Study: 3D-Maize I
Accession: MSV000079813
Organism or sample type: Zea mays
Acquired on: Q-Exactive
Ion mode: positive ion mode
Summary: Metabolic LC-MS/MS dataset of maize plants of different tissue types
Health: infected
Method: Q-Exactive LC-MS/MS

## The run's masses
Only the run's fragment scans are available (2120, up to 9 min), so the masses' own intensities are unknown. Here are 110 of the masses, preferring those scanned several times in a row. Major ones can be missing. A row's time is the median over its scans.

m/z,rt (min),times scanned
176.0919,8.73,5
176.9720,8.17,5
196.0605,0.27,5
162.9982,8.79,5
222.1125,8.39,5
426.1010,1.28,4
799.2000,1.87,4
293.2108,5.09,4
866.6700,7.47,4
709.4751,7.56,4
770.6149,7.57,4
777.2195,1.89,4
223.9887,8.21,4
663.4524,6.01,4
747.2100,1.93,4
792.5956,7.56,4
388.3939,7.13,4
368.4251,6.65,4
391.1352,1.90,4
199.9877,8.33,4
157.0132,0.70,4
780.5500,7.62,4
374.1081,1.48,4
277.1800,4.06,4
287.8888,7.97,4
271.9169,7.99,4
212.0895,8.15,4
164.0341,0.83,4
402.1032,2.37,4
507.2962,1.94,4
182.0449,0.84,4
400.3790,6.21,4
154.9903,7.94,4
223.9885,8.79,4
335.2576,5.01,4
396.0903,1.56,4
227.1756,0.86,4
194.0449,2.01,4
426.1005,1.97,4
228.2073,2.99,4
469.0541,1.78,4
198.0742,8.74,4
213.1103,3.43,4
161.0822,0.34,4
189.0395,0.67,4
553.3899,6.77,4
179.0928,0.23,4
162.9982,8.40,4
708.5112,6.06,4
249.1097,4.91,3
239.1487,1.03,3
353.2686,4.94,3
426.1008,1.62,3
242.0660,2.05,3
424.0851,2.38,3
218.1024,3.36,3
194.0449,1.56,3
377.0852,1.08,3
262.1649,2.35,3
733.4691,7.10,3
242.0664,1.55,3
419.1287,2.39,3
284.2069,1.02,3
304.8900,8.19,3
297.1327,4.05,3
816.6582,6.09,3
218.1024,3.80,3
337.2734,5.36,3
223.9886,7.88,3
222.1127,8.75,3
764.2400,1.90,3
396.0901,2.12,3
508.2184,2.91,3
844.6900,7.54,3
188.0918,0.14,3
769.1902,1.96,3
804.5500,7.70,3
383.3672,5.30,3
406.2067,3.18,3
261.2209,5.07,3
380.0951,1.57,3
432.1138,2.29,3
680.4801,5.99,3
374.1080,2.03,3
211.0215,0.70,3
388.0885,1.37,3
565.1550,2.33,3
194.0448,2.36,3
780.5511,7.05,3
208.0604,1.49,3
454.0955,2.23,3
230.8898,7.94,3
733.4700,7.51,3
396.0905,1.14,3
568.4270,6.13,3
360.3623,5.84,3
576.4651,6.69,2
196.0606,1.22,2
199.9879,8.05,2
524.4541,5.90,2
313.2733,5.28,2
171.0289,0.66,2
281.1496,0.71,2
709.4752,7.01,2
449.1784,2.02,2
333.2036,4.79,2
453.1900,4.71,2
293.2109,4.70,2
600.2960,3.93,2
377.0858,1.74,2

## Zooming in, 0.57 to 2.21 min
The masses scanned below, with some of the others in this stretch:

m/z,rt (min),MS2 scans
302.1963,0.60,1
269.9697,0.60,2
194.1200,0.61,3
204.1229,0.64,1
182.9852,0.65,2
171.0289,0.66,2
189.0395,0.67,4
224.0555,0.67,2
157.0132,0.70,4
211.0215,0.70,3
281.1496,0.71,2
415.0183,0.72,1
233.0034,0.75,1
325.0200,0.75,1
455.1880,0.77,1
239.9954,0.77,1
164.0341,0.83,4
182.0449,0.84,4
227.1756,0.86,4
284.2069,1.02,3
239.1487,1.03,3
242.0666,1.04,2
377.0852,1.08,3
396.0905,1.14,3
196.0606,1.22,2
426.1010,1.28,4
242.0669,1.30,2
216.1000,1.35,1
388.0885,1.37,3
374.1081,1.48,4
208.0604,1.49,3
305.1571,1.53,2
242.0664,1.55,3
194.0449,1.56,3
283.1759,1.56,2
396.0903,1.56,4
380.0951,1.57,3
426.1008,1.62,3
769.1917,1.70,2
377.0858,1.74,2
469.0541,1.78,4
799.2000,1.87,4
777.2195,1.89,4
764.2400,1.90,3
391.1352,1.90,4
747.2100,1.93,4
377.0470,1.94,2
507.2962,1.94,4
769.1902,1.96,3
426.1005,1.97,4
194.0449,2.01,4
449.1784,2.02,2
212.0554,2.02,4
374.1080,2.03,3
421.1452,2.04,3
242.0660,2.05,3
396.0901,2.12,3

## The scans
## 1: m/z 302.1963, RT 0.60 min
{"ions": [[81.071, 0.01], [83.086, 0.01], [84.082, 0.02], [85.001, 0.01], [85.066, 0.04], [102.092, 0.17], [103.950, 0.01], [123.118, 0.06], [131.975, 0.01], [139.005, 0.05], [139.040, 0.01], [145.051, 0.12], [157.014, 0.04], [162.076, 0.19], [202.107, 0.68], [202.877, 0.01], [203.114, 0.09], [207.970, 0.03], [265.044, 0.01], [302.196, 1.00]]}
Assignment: C15H28NO5+; most likely C15H27NO5 as [M+H]+. No structure assigned. A better scan would help confirm this. (p = 0.78).
Fragment ions: m/z 85.066 C5H9O+ | m/z 102.092 C5H12NO+ | m/z 157.014 C6H5O5+ | m/z 162.076 C6H12NO4+ | m/z 202.107 C9H16NO4+ | m/z 302.196 C15H28NO5+ precursor
Ranked candidates for C15H27NO5 [M+H]+: CC1(C)CC(O)CC(C)(C)N1CCOC(=O)CCC(=O)O (42%) | other (58%)

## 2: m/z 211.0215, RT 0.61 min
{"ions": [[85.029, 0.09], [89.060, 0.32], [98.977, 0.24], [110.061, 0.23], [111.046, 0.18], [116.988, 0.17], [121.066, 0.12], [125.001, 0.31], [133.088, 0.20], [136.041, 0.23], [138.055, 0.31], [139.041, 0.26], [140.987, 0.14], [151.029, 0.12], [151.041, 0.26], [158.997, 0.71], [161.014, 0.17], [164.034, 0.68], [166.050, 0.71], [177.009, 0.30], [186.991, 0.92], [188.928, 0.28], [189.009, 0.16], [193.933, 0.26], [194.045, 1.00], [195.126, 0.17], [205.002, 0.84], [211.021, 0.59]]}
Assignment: Composition C7H8NaO6+; not identified further. This ion alone may not settle the call. Much of the strong signal is not assigned to this ion.

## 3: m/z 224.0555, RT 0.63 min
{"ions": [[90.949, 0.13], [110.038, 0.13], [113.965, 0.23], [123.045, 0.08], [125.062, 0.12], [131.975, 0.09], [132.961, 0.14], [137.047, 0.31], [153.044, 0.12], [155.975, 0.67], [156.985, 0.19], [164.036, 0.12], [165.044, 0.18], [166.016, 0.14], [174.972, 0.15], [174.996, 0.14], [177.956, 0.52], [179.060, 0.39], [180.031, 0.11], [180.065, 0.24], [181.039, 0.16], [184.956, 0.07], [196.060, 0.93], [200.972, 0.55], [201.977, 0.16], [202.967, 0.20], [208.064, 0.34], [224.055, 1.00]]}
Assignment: Tentative composition C10H10NO5+. A better scan would help confirm this. Much of the strong signal is not assigned to this ion.

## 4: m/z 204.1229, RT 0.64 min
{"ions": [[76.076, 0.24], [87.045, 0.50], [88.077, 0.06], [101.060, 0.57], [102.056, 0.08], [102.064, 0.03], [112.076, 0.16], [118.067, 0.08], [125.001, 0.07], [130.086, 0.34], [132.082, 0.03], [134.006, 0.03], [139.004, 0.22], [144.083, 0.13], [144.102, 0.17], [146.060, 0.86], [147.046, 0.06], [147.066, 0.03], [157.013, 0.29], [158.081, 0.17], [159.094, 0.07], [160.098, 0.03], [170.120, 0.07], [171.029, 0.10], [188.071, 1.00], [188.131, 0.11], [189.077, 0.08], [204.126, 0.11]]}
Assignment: Tentative composition C9H18NO4+. Much of the strong signal is not assigned to this ion.

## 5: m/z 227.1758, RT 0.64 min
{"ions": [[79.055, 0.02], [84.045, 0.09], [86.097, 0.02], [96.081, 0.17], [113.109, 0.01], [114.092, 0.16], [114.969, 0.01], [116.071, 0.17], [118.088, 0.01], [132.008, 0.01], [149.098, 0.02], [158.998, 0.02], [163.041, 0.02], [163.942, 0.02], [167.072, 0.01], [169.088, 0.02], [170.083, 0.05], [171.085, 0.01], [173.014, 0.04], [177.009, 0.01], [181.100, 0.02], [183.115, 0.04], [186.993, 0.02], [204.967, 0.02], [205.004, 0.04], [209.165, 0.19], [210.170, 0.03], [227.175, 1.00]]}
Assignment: Tentative composition C12H23N2O2+. (p = 0.81).
Fragment ions: m/z 79.055 C6H7+ | m/z 84.045 C4H6NO+ | m/z 86.097 C5H12N+ | m/z 96.081 C6H10N+ | m/z 114.092 C6H12NO+ | m/z 116.071 C5H10NO2+ | m/z 209.165 C12H21N2O+ | m/z 227.175 C12H23N2O2+ precursor

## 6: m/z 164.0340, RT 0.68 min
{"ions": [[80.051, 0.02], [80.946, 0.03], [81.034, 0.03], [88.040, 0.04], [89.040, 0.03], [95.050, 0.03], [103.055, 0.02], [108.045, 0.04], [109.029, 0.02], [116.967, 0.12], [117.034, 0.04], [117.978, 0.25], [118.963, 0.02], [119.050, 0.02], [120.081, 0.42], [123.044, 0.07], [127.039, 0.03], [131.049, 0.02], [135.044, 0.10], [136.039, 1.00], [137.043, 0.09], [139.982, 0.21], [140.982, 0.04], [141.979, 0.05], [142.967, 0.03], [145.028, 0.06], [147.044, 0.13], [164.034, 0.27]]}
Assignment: Composition C8H6NO3+; not identified further. A better scan would help confirm this.

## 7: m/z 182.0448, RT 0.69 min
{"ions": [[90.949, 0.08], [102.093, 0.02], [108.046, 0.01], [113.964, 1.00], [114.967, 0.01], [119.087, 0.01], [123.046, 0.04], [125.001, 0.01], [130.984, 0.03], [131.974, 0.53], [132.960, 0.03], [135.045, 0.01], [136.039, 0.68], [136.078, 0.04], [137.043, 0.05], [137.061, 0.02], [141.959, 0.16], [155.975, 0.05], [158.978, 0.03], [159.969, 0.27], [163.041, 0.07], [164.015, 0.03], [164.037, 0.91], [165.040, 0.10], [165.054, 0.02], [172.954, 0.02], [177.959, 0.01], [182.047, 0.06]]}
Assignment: Composition C8H8NO4+; not identified further. A better scan would help confirm this. Much of the strong signal is not assigned to this ion.

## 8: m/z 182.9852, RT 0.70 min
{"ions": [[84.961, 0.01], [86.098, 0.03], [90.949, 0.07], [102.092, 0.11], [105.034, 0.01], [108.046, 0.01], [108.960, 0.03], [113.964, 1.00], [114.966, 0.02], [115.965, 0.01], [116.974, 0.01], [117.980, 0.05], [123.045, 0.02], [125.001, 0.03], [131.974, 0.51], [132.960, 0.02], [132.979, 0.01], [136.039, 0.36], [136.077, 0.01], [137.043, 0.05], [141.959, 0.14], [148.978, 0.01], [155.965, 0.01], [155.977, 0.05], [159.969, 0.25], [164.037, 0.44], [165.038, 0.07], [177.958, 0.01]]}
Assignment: Likely inorganic or metal-containing ion. (p = 0.80)

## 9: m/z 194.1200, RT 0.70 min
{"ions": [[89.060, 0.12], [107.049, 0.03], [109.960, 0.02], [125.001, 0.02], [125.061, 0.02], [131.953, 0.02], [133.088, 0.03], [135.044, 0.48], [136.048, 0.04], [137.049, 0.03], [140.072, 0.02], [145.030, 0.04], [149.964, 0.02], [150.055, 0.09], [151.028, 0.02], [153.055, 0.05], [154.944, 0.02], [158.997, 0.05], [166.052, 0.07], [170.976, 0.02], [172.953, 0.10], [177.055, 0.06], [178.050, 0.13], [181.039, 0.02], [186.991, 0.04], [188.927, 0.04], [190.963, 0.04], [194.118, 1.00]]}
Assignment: C11H16NO2+; most likely C11H15NO2 as [M+H]+. No structure assigned. (p = 0.84).
Fragment ions: m/z 107.049 C7H7O+ | m/z 135.044 C8H7O2+ | m/z 150.055 C8H8NO2+ | m/z 194.118 C11H16NO2+ precursor

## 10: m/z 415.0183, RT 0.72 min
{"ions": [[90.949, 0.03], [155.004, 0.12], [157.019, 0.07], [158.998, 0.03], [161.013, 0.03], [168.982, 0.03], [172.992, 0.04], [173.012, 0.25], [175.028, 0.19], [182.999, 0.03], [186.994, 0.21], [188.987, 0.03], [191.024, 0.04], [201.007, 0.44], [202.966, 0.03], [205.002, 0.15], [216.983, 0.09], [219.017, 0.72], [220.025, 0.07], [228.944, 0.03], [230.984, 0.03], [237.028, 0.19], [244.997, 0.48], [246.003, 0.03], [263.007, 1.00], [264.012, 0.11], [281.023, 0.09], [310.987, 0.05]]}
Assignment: Likely metal adduct ion. (p = 0.69)

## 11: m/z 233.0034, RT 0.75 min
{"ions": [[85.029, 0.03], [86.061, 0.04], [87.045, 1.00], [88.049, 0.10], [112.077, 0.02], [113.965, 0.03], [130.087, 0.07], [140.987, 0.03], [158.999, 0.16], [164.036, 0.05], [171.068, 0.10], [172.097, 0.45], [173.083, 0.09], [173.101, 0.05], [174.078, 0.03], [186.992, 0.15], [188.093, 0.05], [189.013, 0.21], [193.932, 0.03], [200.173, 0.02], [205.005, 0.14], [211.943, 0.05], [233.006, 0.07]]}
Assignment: Precursor loses CO2 to 189.013.

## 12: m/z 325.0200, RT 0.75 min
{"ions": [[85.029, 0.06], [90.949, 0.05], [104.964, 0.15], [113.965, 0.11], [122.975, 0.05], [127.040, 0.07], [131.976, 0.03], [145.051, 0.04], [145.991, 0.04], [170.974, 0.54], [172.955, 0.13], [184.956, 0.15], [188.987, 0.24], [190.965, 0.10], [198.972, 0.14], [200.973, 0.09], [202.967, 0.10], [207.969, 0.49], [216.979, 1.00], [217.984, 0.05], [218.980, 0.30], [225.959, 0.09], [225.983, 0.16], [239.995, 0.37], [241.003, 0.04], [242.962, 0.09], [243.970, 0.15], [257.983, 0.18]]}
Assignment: Likely inorganic or metal-containing ion. (p = 0.65)

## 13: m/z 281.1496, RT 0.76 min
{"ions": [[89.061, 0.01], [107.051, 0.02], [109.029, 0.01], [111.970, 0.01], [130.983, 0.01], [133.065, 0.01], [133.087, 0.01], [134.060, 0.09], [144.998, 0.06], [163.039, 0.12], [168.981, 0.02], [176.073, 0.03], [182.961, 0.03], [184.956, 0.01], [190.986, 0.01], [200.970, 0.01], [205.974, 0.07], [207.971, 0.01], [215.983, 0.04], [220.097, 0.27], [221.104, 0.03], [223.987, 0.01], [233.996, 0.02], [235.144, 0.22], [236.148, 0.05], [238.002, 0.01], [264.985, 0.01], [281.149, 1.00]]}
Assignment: Tentative composition C14H21N2O4+. (p = 0.83).
Fragment ions: m/z 134.060 C8H8NO+ | m/z 163.039 C9H7O3+ | m/z 220.097 C12H14NO3+ | m/z 235.144 C13H19N2O2+ | m/z 281.149 C14H21N2O4+ precursor

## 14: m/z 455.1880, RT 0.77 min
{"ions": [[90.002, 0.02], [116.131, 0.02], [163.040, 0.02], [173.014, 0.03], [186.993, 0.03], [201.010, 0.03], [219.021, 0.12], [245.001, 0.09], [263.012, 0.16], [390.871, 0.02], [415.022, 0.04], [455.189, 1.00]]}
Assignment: Composition C20H32NaO10+; not identified further. This ion alone may not settle the call.

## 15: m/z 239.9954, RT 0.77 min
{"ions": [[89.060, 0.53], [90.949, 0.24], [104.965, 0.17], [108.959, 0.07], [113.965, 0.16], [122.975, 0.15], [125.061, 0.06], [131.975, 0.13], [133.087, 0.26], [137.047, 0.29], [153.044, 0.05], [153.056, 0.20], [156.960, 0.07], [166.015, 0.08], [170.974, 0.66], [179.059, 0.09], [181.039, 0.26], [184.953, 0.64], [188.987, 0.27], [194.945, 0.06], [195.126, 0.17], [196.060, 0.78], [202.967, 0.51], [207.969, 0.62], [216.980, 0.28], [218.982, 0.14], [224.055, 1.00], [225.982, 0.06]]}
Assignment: Likely inorganic or metal-containing ion. A better scan would help confirm this. (p = 0.78)

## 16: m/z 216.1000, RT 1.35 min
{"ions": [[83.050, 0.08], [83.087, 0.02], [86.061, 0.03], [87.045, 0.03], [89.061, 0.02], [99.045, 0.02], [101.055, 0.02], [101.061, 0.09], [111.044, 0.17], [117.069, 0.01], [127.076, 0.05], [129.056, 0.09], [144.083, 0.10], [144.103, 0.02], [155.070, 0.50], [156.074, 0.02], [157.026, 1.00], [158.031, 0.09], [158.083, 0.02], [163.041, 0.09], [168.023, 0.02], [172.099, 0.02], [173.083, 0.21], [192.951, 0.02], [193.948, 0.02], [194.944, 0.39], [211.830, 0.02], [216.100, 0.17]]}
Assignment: Tentative composition C11H15NNaO2+. This ion alone may not settle the call. (p = 0.89).
Fragment ions: m/z 111.044 C6H7O2+ | m/z 127.076 C7H11O2+ | m/z 155.070 C9H10NNa+• | m/z 157.026 C8H6NaO2+ | m/z 216.100 C11H15NNaO2+ precursor

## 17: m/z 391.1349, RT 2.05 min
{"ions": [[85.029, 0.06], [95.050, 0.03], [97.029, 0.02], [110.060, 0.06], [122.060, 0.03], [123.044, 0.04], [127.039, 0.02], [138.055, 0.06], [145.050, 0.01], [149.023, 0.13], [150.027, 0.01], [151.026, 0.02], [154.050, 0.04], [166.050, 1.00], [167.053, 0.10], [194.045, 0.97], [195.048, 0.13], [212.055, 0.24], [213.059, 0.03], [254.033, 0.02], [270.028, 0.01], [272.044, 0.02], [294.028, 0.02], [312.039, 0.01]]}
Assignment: DIMBOA + O-Hex, COc1ccc2c(c1)OC(OC1OC(CO)C(O)C(O)C1O)C(=O)N2O or a close isomer (C15H19NO10, [M+NH4]+). (p = 0.90). Class: Organooxygen compounds.
Fragment ions: m/z 85.029 C4H5O2+ | m/z 110.060 C6H8NO+ | m/z 123.044 C7H7O2+ | m/z 138.055 C7H8NO2+ | m/z 149.023 C8H5O3+ | m/z 154.050 C7H8NO3+ | m/z 166.050 C8H8NO3+ | m/z 194.045 C9H8NO4+ | m/z 212.055 C9H10NO5+

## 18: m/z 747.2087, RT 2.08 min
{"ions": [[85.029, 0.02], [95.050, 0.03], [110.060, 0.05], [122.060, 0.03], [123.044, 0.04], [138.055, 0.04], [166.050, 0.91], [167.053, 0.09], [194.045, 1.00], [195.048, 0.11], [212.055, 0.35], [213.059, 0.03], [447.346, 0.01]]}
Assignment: Appears at about the same time as scan 17, and together they fit one molecule, C15H19NO10, as [M+NH4]+ there and [2M+H]+ here. So this ion is probably C30H39N2O20+.
Fragment ions: m/z 110.060 C6H8NO+ | m/z 138.055 C7H8NO2+ | m/z 166.050 C8H8NO3+ | m/z 194.045 C9H8NO4+ | m/z 212.055 C9H10NO5+

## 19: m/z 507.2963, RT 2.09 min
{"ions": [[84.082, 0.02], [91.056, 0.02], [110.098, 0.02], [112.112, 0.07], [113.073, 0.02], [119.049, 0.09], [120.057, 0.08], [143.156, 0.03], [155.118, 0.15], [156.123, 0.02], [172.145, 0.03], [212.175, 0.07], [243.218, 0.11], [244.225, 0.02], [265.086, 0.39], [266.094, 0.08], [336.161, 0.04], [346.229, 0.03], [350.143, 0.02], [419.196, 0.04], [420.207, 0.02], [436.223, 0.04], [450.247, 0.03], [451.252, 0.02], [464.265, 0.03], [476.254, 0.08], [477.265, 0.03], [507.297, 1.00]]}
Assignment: Precursor loses CH5N to 476.254. Low-mass fragments fit 172.145 C8H18N3O+, 112.112 C7H14N+. Tentative formulas, best first: C29H39N4O4+, score 0.12.

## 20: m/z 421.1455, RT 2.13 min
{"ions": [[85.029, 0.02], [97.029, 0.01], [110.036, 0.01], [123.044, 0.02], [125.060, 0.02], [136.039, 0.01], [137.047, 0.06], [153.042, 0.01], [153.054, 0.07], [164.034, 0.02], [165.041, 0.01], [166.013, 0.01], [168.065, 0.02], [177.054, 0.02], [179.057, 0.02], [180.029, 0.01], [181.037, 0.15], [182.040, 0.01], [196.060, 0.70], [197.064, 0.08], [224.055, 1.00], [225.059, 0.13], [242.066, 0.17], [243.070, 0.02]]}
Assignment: Likely COc1ccc2c(c1OC)OC(OC1OC(CO)C(O)C(O)C1O)C(=O)N2O or a close isomer (C16H21NO11, [M+NH4]+). (p = 0.72). Class: Organooxygen compounds.
Fragment ions: m/z 153.054 C8H9O3+ | m/z 181.037 C8H7NO4+• | m/z 196.060 C9H10NO4+ | m/z 224.055 C10H10NO5+ | m/z 242.066 C10H12NO6+

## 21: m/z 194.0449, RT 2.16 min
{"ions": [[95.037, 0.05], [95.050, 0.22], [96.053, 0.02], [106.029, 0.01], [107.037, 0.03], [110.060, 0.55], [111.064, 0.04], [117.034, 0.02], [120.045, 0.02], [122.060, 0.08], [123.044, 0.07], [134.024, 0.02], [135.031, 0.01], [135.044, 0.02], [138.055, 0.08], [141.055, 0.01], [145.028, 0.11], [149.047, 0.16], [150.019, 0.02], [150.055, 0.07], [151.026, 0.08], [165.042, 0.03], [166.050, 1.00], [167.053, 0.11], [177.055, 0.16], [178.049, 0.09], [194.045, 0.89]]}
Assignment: Composition C9H8NO4+; not identified further. (p = 1.00).
Fragment ions: m/z 95.050 C6H7O+ | m/z 110.060 C6H8NO+ | m/z 122.060 C7H8NO+ | m/z 123.044 C7H7O2+ | m/z 138.055 C7H8NO2+ | m/z 149.047 C8H7NO2+• | m/z 150.055 C8H8NO2+ | m/z 166.050 C8H8NO3+ | m/z 194.045 C9H8NO4+ precursor

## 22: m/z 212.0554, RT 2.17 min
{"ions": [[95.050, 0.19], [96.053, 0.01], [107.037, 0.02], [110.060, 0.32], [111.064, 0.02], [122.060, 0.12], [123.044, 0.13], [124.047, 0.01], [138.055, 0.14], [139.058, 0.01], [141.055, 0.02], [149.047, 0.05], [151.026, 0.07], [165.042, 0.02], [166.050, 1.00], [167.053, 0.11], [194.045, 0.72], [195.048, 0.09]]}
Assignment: Likely DIMBOA, COc1ccc2c(c1)OC(O)C(=O)N2O (C9H9NO5, [M+H]+). (p = 0.80). Class: Benzoxazines.
Fragment ions: m/z 95.050 C6H7O+ | m/z 110.060 C6H8NO+ | m/z 122.060 C7H8NO+ | m/z 123.044 C7H7O2+ | m/z 138.055 C7H8NO2+ | m/z 166.050 C8H8NO3+ | m/z 194.045 C9H8NO4+
Ranked candidates for C9H9NO5 [M+H]+: DIMBOA, COc1ccc2c(c1)OC(O)C(=O)N2O (80%) | other (20%)

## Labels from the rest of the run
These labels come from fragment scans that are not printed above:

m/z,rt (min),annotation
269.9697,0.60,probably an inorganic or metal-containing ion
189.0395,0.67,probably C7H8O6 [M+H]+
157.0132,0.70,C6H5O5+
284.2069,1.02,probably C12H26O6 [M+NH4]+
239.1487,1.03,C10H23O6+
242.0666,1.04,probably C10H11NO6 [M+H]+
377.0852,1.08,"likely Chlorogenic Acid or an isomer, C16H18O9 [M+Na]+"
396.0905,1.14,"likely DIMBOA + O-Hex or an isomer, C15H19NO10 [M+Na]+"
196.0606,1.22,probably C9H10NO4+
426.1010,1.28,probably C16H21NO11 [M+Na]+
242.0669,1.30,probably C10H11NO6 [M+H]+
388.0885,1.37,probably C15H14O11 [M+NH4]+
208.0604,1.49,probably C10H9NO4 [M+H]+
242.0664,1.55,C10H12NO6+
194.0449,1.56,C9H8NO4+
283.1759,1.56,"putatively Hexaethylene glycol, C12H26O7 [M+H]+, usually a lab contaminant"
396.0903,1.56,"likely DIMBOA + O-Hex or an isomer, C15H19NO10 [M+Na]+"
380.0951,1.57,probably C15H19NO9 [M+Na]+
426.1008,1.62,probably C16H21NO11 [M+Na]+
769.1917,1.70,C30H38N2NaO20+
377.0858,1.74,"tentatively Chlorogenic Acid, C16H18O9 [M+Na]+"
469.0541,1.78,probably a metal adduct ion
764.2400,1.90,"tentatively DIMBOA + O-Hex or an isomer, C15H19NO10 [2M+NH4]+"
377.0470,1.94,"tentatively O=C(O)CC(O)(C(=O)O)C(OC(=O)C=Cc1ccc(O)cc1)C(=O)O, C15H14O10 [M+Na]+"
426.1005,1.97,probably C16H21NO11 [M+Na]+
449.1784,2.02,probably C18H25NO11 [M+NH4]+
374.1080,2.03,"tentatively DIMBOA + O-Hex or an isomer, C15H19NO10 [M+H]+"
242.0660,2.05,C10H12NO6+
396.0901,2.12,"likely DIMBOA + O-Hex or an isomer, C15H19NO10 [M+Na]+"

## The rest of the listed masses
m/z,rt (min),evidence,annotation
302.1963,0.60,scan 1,probably C15H27NO5 [M+H]+
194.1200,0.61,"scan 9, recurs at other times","probably C11H15NO2 [M+H]+ (perhaps background, or a peak's tail)"
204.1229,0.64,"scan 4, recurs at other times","tentatively C9H18NO4+ (the spectrum may be mixed) (perhaps background, or a peak's tail)"
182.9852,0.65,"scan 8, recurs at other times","probably an inorganic or metal-containing ion (perhaps background, or a peak's tail)"
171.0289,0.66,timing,probably [M+H-H2O]+ of the molecule that gives 189.0395 (C7H8O6)
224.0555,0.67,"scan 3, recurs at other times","tentatively C10H10NO5+ (the spectrum may be mixed) (perhaps background, or a peak's tail)"
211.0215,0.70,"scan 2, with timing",probably [M+Na]+ of the molecule that gives 189.0395 (C7H8O6)
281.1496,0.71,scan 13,tentatively C14H21N2O4+
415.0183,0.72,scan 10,probably a metal adduct ion
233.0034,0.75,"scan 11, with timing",probably [M+2Na-H]+ of the molecule that gives 189.0395 (C7H8O6)
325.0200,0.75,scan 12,probably an inorganic or metal-containing ion
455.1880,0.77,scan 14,probably C20H32NaO10+
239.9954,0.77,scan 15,probably an inorganic or metal-containing ion
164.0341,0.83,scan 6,probably C8H6NO3+
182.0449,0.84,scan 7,probably C8H8NO4+ (the spectrum may be mixed)
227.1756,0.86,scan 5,tentatively C12H23N2O2+
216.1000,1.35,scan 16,tentatively C11H15NNaO2+
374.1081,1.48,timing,probably [M+H]+ of the molecule that gives 396.0903 (likely DIMBOA + O-Hex or an isomer)
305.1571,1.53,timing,"probably [M+Na]+ of the molecule that gives 283.1759 (putatively Hexaethylene glycol), usually a lab contaminant"
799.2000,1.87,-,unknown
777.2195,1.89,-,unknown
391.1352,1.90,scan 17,"DIMBOA + O-Hex or an isomer, C15H19NO10 [M+NH4]+"
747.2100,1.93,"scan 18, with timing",probably [2M+H]+ of the molecule that gives 391.1352 (DIMBOA + O-Hex or an isomer)
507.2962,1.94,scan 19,unknown
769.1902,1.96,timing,probably [2M+Na]+ of the molecule that gives 391.1352 (DIMBOA + O-Hex or an isomer)
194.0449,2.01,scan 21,C9H8NO4+
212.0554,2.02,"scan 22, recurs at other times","likely DIMBOA, C9H9NO5 [M+H]+ (perhaps background, or a peak's tail)"
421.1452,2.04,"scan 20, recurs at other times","likely COc1ccc2c(c1OC)OC(OC1OC(CO)C(O)C(O)C1O)C(=O)N2O or an isomer, C16H21NO11 [M+NH4]+ (perhaps background, or a peak's tail)"

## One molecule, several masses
- At 0.67 min, 4 masses probably come from one molecule, C7H8O6: 189.0395 [M+H]+, 211.0215 [M+Na]+, 171.0289 [M+H-H2O]+ and 233.0034 [M+2Na-H]+.
- At 1.56 min, 2 masses probably come from one molecule, putatively Hexaethylene glycol (C12H26O7), usually a lab contaminant: 283.1759 [M+H]+ and 305.1571 [M+Na]+.
- At 1.56 min, 2 masses probably come from one molecule, likely DIMBOA + O-Hex or an isomer (C15H19NO10): 396.0903 [M+Na]+ and 374.1081 [M+H]+.
- At 1.90 min, 3 masses probably come from one molecule, DIMBOA + O-Hex or an isomer (C15H19NO10): 391.1352 [M+NH4]+, 747.2100 [2M+H]+ and 769.1902 [2M+Na]+.